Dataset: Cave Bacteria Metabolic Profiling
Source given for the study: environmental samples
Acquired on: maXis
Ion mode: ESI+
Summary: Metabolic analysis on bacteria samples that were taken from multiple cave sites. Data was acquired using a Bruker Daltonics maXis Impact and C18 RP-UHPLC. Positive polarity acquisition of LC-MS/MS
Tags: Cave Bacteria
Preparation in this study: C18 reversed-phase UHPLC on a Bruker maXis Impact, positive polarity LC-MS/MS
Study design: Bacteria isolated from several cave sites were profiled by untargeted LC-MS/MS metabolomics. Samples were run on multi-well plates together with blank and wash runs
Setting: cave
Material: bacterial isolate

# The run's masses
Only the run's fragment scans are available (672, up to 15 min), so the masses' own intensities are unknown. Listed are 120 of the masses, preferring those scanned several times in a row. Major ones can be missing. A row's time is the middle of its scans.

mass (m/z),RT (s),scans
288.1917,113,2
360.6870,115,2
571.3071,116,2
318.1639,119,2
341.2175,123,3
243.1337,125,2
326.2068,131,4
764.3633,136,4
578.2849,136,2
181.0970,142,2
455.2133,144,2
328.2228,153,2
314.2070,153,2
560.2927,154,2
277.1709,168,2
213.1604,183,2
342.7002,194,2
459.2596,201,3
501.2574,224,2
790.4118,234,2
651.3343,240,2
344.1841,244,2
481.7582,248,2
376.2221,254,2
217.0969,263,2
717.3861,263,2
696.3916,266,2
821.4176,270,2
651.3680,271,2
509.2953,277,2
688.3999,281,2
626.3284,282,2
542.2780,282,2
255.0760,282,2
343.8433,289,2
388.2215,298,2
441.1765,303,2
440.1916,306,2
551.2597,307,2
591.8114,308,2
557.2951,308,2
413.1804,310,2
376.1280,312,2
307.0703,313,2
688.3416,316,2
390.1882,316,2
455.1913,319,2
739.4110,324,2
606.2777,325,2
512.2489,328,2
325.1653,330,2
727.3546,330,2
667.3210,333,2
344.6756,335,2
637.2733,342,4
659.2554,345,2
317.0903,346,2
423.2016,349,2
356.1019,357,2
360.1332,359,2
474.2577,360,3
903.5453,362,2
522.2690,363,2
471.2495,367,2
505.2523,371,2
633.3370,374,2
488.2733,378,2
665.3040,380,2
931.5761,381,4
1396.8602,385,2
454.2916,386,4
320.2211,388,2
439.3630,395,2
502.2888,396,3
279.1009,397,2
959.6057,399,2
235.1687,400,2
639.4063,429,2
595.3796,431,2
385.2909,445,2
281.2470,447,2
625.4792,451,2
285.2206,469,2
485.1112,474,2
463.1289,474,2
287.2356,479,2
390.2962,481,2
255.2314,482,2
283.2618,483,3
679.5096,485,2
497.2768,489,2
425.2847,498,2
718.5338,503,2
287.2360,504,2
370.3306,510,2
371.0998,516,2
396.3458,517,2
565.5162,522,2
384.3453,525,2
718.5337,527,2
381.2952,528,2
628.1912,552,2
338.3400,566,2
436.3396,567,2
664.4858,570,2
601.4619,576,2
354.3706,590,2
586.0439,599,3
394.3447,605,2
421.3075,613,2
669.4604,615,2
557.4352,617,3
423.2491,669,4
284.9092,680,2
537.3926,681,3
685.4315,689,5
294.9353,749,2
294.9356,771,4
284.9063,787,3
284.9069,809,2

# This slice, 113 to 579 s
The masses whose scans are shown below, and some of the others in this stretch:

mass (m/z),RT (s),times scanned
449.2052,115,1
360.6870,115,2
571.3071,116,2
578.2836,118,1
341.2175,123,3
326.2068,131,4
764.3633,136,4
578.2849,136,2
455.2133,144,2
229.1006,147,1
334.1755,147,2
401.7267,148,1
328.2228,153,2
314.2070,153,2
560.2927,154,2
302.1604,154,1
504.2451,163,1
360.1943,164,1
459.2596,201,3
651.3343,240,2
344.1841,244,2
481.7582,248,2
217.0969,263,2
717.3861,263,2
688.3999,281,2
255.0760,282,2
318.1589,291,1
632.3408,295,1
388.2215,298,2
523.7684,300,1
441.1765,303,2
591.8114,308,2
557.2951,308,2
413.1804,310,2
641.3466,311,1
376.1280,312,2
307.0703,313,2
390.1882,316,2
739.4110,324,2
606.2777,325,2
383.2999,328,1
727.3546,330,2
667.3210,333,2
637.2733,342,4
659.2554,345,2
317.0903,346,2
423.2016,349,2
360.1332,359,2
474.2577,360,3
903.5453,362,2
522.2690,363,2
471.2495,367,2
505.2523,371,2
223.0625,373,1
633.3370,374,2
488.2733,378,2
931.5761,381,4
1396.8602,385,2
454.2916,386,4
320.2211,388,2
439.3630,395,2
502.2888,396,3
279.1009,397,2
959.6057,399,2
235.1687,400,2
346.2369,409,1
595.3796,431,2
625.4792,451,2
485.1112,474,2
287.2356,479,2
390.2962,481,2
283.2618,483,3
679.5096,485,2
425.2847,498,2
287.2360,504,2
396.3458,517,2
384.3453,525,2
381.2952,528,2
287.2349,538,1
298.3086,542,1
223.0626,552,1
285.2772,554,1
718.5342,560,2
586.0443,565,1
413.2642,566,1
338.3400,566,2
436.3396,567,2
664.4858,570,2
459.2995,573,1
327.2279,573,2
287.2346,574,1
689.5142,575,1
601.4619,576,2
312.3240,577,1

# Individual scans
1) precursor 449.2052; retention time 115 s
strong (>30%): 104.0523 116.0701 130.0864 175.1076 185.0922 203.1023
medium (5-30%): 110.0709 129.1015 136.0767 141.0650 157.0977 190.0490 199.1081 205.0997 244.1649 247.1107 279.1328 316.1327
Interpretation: [M+H]+ of C18H32N4O7S; a weak lead is CSCCC(NC(=O)C(NC(=O)C(N)C(C)O)C(C)O)C(=O)N1CCCC1C(=O)O or something close to it. Class: Carboxylic acids and derivatives.
Assigned peaks: 247.1107 C10H19N2O3S+; 244.1649 C11H22N3O3+; 203.1023 C8H15N2O4+; 199.1081 C9H15N2O3+; 190.0490 C10H8NO3+; 185.0922 C8H13N2O3+; 175.1076 C7H15N2O3+; 157.0977 C7H13N2O2+; 141.0650 C6H9N2O2+; 136.0767 C8H10NO+; 130.0864 C6H12NO2+; 129.1015 C6H13N2O+; 116.0701 C5H10NO2+; 110.0709 C5H8N3+; 104.0523 C4H10NS+

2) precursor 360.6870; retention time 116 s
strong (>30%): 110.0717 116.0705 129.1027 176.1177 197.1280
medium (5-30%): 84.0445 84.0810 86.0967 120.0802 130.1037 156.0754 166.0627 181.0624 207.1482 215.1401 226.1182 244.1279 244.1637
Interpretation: By mass alone: 116.0705 C5H10NO2+, 86.0967 C5H12N+, 84.0810 C5H10N+. Commonly read as 84.0810 (lysine or pipecolate immonium), though other structures fit.

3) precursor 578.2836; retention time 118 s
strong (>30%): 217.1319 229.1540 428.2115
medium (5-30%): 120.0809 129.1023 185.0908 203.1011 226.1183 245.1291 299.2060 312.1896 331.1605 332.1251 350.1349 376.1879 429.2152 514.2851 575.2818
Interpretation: Ion formula probably C24H44N5O9S+. A better scan would help confirm this.
Assigned peaks: 229.1540 C11H21N2O3+; 226.1183 C10H16N3O3+; 129.1023 C6H13N2O+; 120.0809 C8H10N+

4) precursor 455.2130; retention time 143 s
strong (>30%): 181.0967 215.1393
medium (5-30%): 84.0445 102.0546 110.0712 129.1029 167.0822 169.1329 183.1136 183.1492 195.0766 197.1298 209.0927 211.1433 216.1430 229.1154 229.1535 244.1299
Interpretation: Ion C20H31N4O8+, likely [M+H]+ of C20H30N4O8; structure open.
Assigned peaks: 244.1299 C10H18N3O4+; 229.1535 C11H21N2O3+; 229.1154 C5H17N4O6+; 215.1393 C10H19N2O3+; 211.1433 C11H19N2O2+; 209.0927 C10H13N2O3+; 197.1298 C10H17N2O2+; 195.0766 C9H11N2O3+; 183.1492 C10H19N2O+; 183.1136 C9H15N2O2+; 181.0967 C9H13N2O2+; 169.1329 C9H17N2O+; 167.0822 C8H11N2O2+; 129.1029 C6H13N2O+; 110.0712 C5H8N3+; 102.0546 C4H8NO2+; 84.0445 C4H6NO+
Ranked candidates for C20H30N4O8 [M+H]+: CC(C)C(NC(=O)C1CCCN1C(=O)C(CCC(=O)O)NC(=O)C1CCC(=O)N1)C(=O)O (in silico) (0.16); not listed (0.84)

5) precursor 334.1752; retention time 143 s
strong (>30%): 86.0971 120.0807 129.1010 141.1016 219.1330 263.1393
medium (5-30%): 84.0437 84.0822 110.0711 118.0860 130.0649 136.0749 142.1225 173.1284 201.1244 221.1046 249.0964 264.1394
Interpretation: [M+H]+ of C17H23N3O4; a weak lead is Ala-Pro-Phe, CC(N)C(=O)N1CCCC1C(=O)NC(Cc1ccccc1)C(=O)O or something close to it.
Assigned peaks: 263.1393 C14H19N2O3+; 219.1330 C9H19N2O4+; 201.1244 C9H17N2O3+; 173.1284 C8H17N2O2+; 142.1225 C8H16NO+; 141.1016 C7H13N2O+; 136.0749 C8H10NO+; 130.0649 C9H8N+; 129.1010 C6H13N2O+; 120.0807 C8H10N+; 118.0860 C5H12NO2+; 110.0711 C5H8N3+; 86.0971 C5H12N+; 84.0822 C5H10N+; 84.0437 C4H6NO+

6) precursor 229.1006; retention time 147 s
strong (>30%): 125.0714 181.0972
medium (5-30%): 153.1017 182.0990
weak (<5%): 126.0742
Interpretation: [M+H]+ of C10H16N2O2S; a weak lead is cyclo(methionylpropyl), CSCCC1NC(=O)C2CCCN2C1=O or something close to it.
Assigned peaks: 181.0972 C9H13N2O2+; 153.1017 C8H13N2O+; 125.0714 C6H9N2O+

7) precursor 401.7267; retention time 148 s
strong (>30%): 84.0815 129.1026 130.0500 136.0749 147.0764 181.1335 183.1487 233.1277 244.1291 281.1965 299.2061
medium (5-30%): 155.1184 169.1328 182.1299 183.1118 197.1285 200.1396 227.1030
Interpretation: By mass alone: 84.0815 C5H10N+. Commonly read as 84.0815 (lysine or pipecolate immonium), though other structures fit.

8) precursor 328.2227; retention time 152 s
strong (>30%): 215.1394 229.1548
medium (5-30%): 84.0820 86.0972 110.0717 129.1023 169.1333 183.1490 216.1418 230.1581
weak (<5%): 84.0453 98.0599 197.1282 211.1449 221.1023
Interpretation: Ion C16H30N3O4+, likely [M+H]+ of C16H29N3O4; structure open.
Assigned peaks: 229.1548 C11H21N2O3+; 215.1394 C10H19N2O3+; 183.1490 C10H19N2O+; 169.1333 C9H17N2O+; 129.1023 C6H13N2O+; 110.0717 C5H8N3+; 86.0972 C5H12N+; 84.0820 C5H10N+
Ranked candidates for C16H29N3O4 [M+H]+: Ile-Pro-Val, CCC(C)C(N)C(=O)N1CCCC1C(=O)NC(C(=O)O)C(C)C (0.28); Leu-Pro-Val, CC(C)CC(N)C(=O)N1CCCC1C(=O)NC(C(=O)O)C(C)C (0.14); Diprotin B, CC(C)CC(NC(=O)C1CCCN1C(=O)C(N)C(C)C)C(=O)O (0.08); CCC(C)C(NC(=O)C1CCCN1C(=O)C(N)C(C)C)C(=O)O (0.06); not listed (0.44)

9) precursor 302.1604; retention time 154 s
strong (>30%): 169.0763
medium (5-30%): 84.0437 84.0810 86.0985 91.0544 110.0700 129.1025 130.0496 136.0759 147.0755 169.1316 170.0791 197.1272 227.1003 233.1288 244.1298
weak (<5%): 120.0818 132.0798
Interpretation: By mass alone: 84.0810 C5H10N+.

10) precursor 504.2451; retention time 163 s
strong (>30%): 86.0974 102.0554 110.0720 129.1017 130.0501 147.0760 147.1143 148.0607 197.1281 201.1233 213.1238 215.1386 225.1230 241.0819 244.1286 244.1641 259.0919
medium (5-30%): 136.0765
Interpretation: By mass alone: 102.0554 C4H8NO2+, 86.0974 C5H12N+. Commonly read as 86.0974 (leucine or isoleucine immonium), though other structures fit.

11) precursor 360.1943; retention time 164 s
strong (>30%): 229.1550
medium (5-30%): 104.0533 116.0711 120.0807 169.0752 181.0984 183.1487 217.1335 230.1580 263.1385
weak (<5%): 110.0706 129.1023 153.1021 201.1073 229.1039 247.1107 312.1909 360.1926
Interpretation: Ion C16H30N3O4S+, likely [M+H]+ of C16H29N3O4S; structure open.
Assigned peaks: 360.1926 C16H30N3O4S+ (precursor); 263.1385 C14H19N2O3+; 247.1107 C10H19N2O3S+; 229.1550 C11H21N2O3+; 217.1335 C13H17N2O+; 201.1073 C9H17N2OS+; 183.1487 C10H19N2O+; 181.0984 C9H13N2O2+; 169.0752 C11H9N2+; 120.0807 C8H10N+; 116.0711 C5H10NO2+; 104.0533 C4H10NS+
Ranked candidates for C16H29N3O4S [M+H]+: Met-Pro-Ile, CCC(C)C(NC(=O)C1CCCN1C(=O)C(N)CCSC)C(=O)O (0.26); Met-Pro-Leu, CSCCC(N)C(=O)N1CCCC1C(=O)NC(CC(C)C)C(=O)O (0.21); not listed (0.53)

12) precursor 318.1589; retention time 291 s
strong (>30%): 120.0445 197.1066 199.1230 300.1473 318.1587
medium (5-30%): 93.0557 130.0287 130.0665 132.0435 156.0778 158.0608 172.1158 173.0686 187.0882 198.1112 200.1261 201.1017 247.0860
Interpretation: Ion formula probably C20H20N3O+.
Assigned peaks: 318.1587 C20H20N3O+ (precursor); 300.1473 C20H18N3+; 247.0860 C16H11N2O+; 201.1017 C12H13N2O+; 199.1230 C13H15N2+; 197.1066 C13H13N2+; 187.0882 C11H11N2O+; 158.0608 C10H8NO+; 132.0435 C8H6NO+; 130.0665 C9H8N+; 120.0445 C7H6NO+

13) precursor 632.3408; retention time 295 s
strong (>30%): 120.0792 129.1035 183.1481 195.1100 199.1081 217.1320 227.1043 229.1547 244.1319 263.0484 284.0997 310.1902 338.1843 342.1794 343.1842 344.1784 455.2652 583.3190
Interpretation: No annotation.

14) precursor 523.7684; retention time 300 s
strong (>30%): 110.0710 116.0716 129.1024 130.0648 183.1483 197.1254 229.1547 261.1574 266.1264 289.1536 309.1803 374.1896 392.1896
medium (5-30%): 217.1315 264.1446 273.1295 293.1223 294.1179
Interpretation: By mass alone: 116.0716 C5H10NO2+.

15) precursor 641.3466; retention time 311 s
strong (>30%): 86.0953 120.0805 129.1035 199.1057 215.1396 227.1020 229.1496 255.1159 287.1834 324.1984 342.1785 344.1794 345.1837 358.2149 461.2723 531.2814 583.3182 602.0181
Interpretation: By mass alone: 86.0953 C5H12N+. Commonly read as 86.0953 (leucine or isoleucine immonium), though other structures fit.

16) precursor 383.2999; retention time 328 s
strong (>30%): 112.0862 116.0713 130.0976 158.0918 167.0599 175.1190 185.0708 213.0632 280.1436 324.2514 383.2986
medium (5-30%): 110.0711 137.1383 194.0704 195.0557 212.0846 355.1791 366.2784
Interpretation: By mass alone: 116.0713 C5H10NO2+.

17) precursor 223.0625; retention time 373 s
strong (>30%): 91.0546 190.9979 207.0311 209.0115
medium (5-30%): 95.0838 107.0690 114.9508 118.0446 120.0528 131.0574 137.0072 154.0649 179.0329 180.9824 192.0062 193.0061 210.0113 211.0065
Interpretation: By mass alone: 107.0690 C4H11O3+.

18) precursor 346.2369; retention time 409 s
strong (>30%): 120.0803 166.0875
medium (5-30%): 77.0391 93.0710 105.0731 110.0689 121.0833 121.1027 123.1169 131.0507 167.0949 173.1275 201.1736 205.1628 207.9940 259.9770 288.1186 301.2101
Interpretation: Ion C21H32NO3+, likely [M+H]+ of C21H31NO3; structure open.
Assigned peaks: 166.0875 C9H12NO2+; 131.0507 C9H7O+; 123.1169 C9H15+; 121.1027 C9H13+; 120.0803 C8H10N+; 93.0710 C7H9+; 77.0391 C6H5+

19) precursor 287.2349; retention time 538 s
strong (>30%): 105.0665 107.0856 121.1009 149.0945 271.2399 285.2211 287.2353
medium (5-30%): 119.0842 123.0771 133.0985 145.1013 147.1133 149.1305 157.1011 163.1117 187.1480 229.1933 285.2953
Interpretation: Ion formula probably C20H31O+.

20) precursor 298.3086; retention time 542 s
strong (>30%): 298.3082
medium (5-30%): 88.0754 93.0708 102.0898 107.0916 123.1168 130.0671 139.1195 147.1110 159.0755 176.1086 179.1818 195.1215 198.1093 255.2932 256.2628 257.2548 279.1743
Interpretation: Ion formula probably C19H40NO+. A better scan would help confirm this.

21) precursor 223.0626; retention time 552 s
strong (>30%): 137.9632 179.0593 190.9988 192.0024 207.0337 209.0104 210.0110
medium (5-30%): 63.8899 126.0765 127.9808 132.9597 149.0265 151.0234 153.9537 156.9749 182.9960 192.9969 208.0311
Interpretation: Ion formula probably C11H11O5+. May be an in-source fragment. Some main peaks are unassigned, so the spectrum may be mixed.

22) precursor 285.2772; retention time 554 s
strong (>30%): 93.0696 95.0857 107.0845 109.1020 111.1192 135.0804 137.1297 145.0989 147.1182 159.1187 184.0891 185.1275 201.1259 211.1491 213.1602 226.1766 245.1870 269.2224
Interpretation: Ion formula probably C18H37O2+. A better scan would help confirm this. Some main peaks are unassigned, so the spectrum may be mixed.

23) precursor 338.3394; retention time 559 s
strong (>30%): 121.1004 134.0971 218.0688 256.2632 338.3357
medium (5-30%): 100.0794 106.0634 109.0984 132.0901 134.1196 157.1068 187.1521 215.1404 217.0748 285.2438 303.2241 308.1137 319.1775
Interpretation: Ion formula probably C22H44NO+. A better scan would help confirm this. Some main peaks are unassigned, so the spectrum may be mixed.

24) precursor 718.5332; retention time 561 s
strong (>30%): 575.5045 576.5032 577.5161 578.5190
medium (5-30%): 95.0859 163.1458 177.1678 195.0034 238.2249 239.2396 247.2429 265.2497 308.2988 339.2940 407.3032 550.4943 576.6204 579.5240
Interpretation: Ion formula C39H77NO8P+; adduct and structure open. Class: Glycerophospholipids. A better scan would help confirm this.
Assigned peaks: 577.5161 C37H69O4+; 575.5045 C37H67O4+; 265.2497 C18H33O+; 247.2429 C18H31+; 239.2396 C16H31O+; 195.0034 C5H8O6P+; 95.0859 C7H11+

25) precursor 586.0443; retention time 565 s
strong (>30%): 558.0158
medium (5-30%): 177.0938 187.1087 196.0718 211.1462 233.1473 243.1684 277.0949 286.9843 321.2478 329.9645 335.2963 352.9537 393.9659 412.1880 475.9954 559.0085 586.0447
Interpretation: Neutral losses: C2H4 to 558.0158. Tentative formulas, best first: C15H23N3NaO16P2+ 0.75. If right, neutral C15H23N3O16P2, [M+Na]+. Under C15H23N3NaO16P2+: fragments: 558.0158 C13H19N3NaO16P2+, 243.1684 C12H23N2O3+.

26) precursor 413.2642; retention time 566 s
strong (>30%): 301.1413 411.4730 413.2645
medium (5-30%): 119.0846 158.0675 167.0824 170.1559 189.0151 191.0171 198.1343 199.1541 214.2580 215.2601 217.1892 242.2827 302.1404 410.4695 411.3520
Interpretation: Ion formula C24H38NaO4+; adduct and structure open. A better scan would help confirm this.

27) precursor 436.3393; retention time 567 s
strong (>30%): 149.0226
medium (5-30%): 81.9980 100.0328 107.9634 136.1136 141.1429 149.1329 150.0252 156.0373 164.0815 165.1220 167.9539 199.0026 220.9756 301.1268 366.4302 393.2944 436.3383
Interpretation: Ion formula probably C26H46NO4+. A better scan would help confirm this.
Assigned peaks: 436.3383 C26H46NO4+ (precursor); 149.1329 C11H17+; 149.0226 C8H5O3+; 136.1136 C9H14N+
Ranked candidates for C26H42O4 [M+NH4]+: Diisononyl phthalate, CC(C)CCCCCCOC(=O)c1ccccc1C(=O)OCCCCCCC(C)C (0.13); Octyl decyl phthalate, CCCCCCCCCCOC(=O)c1ccccc1C(=O)OCCCCCCCC (0.05); Dinonyl phthalate, CCCCCCCCCOC(=O)c1ccccc1C(=O)OCCCCCCCCC (0.05); not listed (0.77)

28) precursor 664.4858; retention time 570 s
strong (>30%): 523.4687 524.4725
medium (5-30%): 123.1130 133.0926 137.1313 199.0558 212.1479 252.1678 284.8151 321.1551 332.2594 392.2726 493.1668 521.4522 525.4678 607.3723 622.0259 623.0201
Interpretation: Tentatively the lipid PE 30:0 (C35H70NO8P, [M+H]+).

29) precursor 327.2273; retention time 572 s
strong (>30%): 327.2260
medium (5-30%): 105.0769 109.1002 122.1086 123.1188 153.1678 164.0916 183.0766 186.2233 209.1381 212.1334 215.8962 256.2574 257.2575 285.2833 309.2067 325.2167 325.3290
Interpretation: Ion formula probably C20H32NaO2+. Another ion of the same compound would help confirm this.

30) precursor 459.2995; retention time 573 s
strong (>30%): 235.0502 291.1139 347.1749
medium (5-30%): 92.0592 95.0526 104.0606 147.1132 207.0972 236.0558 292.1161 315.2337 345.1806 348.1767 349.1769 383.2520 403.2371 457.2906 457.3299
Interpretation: [M+Na]+ of C28H40N2O2; best candidate, uncertain: Bialamicol, C=CCc1cc(-c2cc(CC=C)c(O)c(CN(CC)CC)c2)cc(CN(CC)CC)c1O. A better scan would help confirm this.
Assigned peaks: 403.2371 C24H32N2NaO2+; 347.1749 C20H24N2NaO2+; 345.1806 C22H26NaO2+; 315.2337 C21H31O2+; 291.1139 C16H16N2NaO2+
Ranked candidates for C28H40N2O2 [M+Na]+: Bialamicol, C=CCc1cc(-c2cc(CC=C)c(O)c(CN(CC)CC)c2)cc(CN(CC)CC)c1O (0.55); not listed (0.45)

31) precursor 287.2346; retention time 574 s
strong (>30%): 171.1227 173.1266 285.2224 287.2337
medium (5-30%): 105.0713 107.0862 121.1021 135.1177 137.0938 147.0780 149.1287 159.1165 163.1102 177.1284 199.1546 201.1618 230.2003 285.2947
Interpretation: Ion formula C20H31O+; adduct and structure open. A better scan would help confirm this.

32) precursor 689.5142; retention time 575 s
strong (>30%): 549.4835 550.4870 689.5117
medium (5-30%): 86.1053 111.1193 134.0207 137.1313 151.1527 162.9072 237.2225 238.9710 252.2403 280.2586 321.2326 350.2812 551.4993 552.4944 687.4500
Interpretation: Ion formula probably C38H74O8P+. Class: Glycerophospholipids.
Assigned peaks: 689.5117 C38H74O8P+ (precursor); 237.2225 C16H29O+; 137.1313 C10H17+
Ranked candidates for C38H73O8P [M+H]+: CCCCCCC=CCCCCCCCC(=O)OC(COC(=O)CCCCCCCCCCCCCCC)COP(=O)(O)OCCC (0.21); CCCCCCC=CCCCCCCCC(=O)OC(COC(=O)CCCCCCCCCCCCCCCCC)COP(=O)(O)OC (0.03); CCCCCC=CCCCCCCCC(=O)OC(COC(=O)CCCCCCCCCCCCCCCCC)COP(=O)(O)OCC (0.03); not listed (0.73)

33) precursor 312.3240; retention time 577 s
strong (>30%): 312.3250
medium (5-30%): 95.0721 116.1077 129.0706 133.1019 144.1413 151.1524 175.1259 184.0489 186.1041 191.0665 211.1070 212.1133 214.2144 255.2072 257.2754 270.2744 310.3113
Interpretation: Ion formula probably C20H42NO+. A better scan would help confirm this.

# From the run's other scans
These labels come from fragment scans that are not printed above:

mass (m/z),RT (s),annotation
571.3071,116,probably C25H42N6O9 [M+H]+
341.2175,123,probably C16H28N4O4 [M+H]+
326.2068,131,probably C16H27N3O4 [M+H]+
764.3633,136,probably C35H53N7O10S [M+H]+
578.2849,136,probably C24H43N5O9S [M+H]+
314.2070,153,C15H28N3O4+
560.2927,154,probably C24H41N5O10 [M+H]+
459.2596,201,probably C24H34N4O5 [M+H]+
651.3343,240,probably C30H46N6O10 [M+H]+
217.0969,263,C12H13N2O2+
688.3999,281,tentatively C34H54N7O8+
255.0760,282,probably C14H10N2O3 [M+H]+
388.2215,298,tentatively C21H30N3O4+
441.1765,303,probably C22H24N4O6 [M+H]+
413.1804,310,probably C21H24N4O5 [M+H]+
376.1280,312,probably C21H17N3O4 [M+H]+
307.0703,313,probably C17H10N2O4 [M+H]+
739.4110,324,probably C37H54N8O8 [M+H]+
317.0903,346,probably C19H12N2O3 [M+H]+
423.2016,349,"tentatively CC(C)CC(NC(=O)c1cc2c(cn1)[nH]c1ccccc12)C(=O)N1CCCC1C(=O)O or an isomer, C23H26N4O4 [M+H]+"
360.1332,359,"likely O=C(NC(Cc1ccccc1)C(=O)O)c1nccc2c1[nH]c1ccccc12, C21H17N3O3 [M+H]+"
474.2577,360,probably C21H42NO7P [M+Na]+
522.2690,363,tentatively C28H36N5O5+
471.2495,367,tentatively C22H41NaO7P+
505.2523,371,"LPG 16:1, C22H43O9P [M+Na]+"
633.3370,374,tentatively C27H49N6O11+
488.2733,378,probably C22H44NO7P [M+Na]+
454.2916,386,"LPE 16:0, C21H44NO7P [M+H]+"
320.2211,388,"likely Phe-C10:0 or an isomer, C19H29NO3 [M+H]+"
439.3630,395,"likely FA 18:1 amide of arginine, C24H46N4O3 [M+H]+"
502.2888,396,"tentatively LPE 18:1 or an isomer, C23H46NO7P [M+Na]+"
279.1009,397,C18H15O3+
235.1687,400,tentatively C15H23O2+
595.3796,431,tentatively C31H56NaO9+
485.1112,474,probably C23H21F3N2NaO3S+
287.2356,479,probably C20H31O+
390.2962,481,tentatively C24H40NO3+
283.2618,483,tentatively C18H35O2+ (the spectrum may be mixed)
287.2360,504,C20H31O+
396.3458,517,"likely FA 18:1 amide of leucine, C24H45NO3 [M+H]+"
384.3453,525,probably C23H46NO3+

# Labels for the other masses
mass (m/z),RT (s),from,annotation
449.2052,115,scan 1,"tentatively CSCCC(NC(=O)C(NC(=O)C(N)C(C)O)C(C)O)C(=O)N1CCCC1C(=O)O or an isomer, C18H32N4O7S [M+H]+"
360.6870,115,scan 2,unknown
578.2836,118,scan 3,tentatively C24H44N5O9S+
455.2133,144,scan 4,probably C20H30N4O8 [M+H]+
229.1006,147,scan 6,"tentatively cyclo(methionylpropyl) or an isomer, C10H16N2O2S [M+H]+"
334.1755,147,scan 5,"tentatively Ala-Pro-Phe or an isomer, C17H23N3O4 [M+H]+"
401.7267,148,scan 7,unknown
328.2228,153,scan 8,probably C16H29N3O4 [M+H]+
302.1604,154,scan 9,unknown
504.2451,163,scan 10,unknown
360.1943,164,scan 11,probably C16H29N3O4S [M+H]+
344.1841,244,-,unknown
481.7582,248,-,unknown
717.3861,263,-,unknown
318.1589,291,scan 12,tentatively C20H20N3O+
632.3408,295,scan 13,unknown
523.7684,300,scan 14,unknown
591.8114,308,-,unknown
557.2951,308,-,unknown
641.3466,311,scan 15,unknown
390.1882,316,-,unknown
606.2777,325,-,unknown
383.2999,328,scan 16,unknown
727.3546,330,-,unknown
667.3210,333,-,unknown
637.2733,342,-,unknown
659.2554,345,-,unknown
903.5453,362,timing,probably [2M+H]+ of the molecule that gives 474.2577 (C21H42NO7P)
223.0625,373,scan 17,unknown
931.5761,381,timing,probably [2M+H]+ of the molecule that gives 488.2733 (C22H44NO7P)
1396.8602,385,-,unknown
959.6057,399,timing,probably [2M+H]+ of the molecule that gives 502.2888 (tentatively LPE 18:1 or an isomer)
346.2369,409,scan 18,probably C21H31NO3 [M+H]+
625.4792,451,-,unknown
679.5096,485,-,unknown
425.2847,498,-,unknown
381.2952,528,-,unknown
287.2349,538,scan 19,tentatively C20H31O+
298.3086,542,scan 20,tentatively C19H40NO+
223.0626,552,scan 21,tentatively C11H11O5+ (the spectrum may be mixed)
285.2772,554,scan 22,tentatively C18H37O2+ (the spectrum may be mixed)
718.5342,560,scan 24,probably C39H77NO8P+
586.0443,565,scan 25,unknown
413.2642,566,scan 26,probably C24H38NaO4+
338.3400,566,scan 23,tentatively C22H44NO+ (the spectrum may be mixed)
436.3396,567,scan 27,tentatively C26H46NO4+
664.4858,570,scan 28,"tentatively PE 30:0, C35H70NO8P [M+H]+"
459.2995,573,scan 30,"tentatively Bialamicol, C28H40N2O2 [M+Na]+"
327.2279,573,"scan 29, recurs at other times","tentatively C20H32NaO2+ (perhaps background, or a peak's tail)"
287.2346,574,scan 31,probably C20H31O+
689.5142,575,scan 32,tentatively C38H74O8P+
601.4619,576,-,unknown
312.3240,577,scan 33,tentatively C20H42NO+

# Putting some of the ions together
- At 360 s, 2 masses probably come from one molecule, C21H42NO7P: 474.2577 [M+Na]+ and 903.5453 [2M+H]+.
- At 378 s, 2 masses probably come from one molecule, C22H44NO7P: 488.2733 [M+Na]+ and 931.5761 [2M+H]+.
- At 396 s, 2 masses probably come from one molecule, tentatively LPE 18:1 or an isomer (C23H46NO7P): 502.2888 [M+Na]+ and 959.6057 [2M+H]+.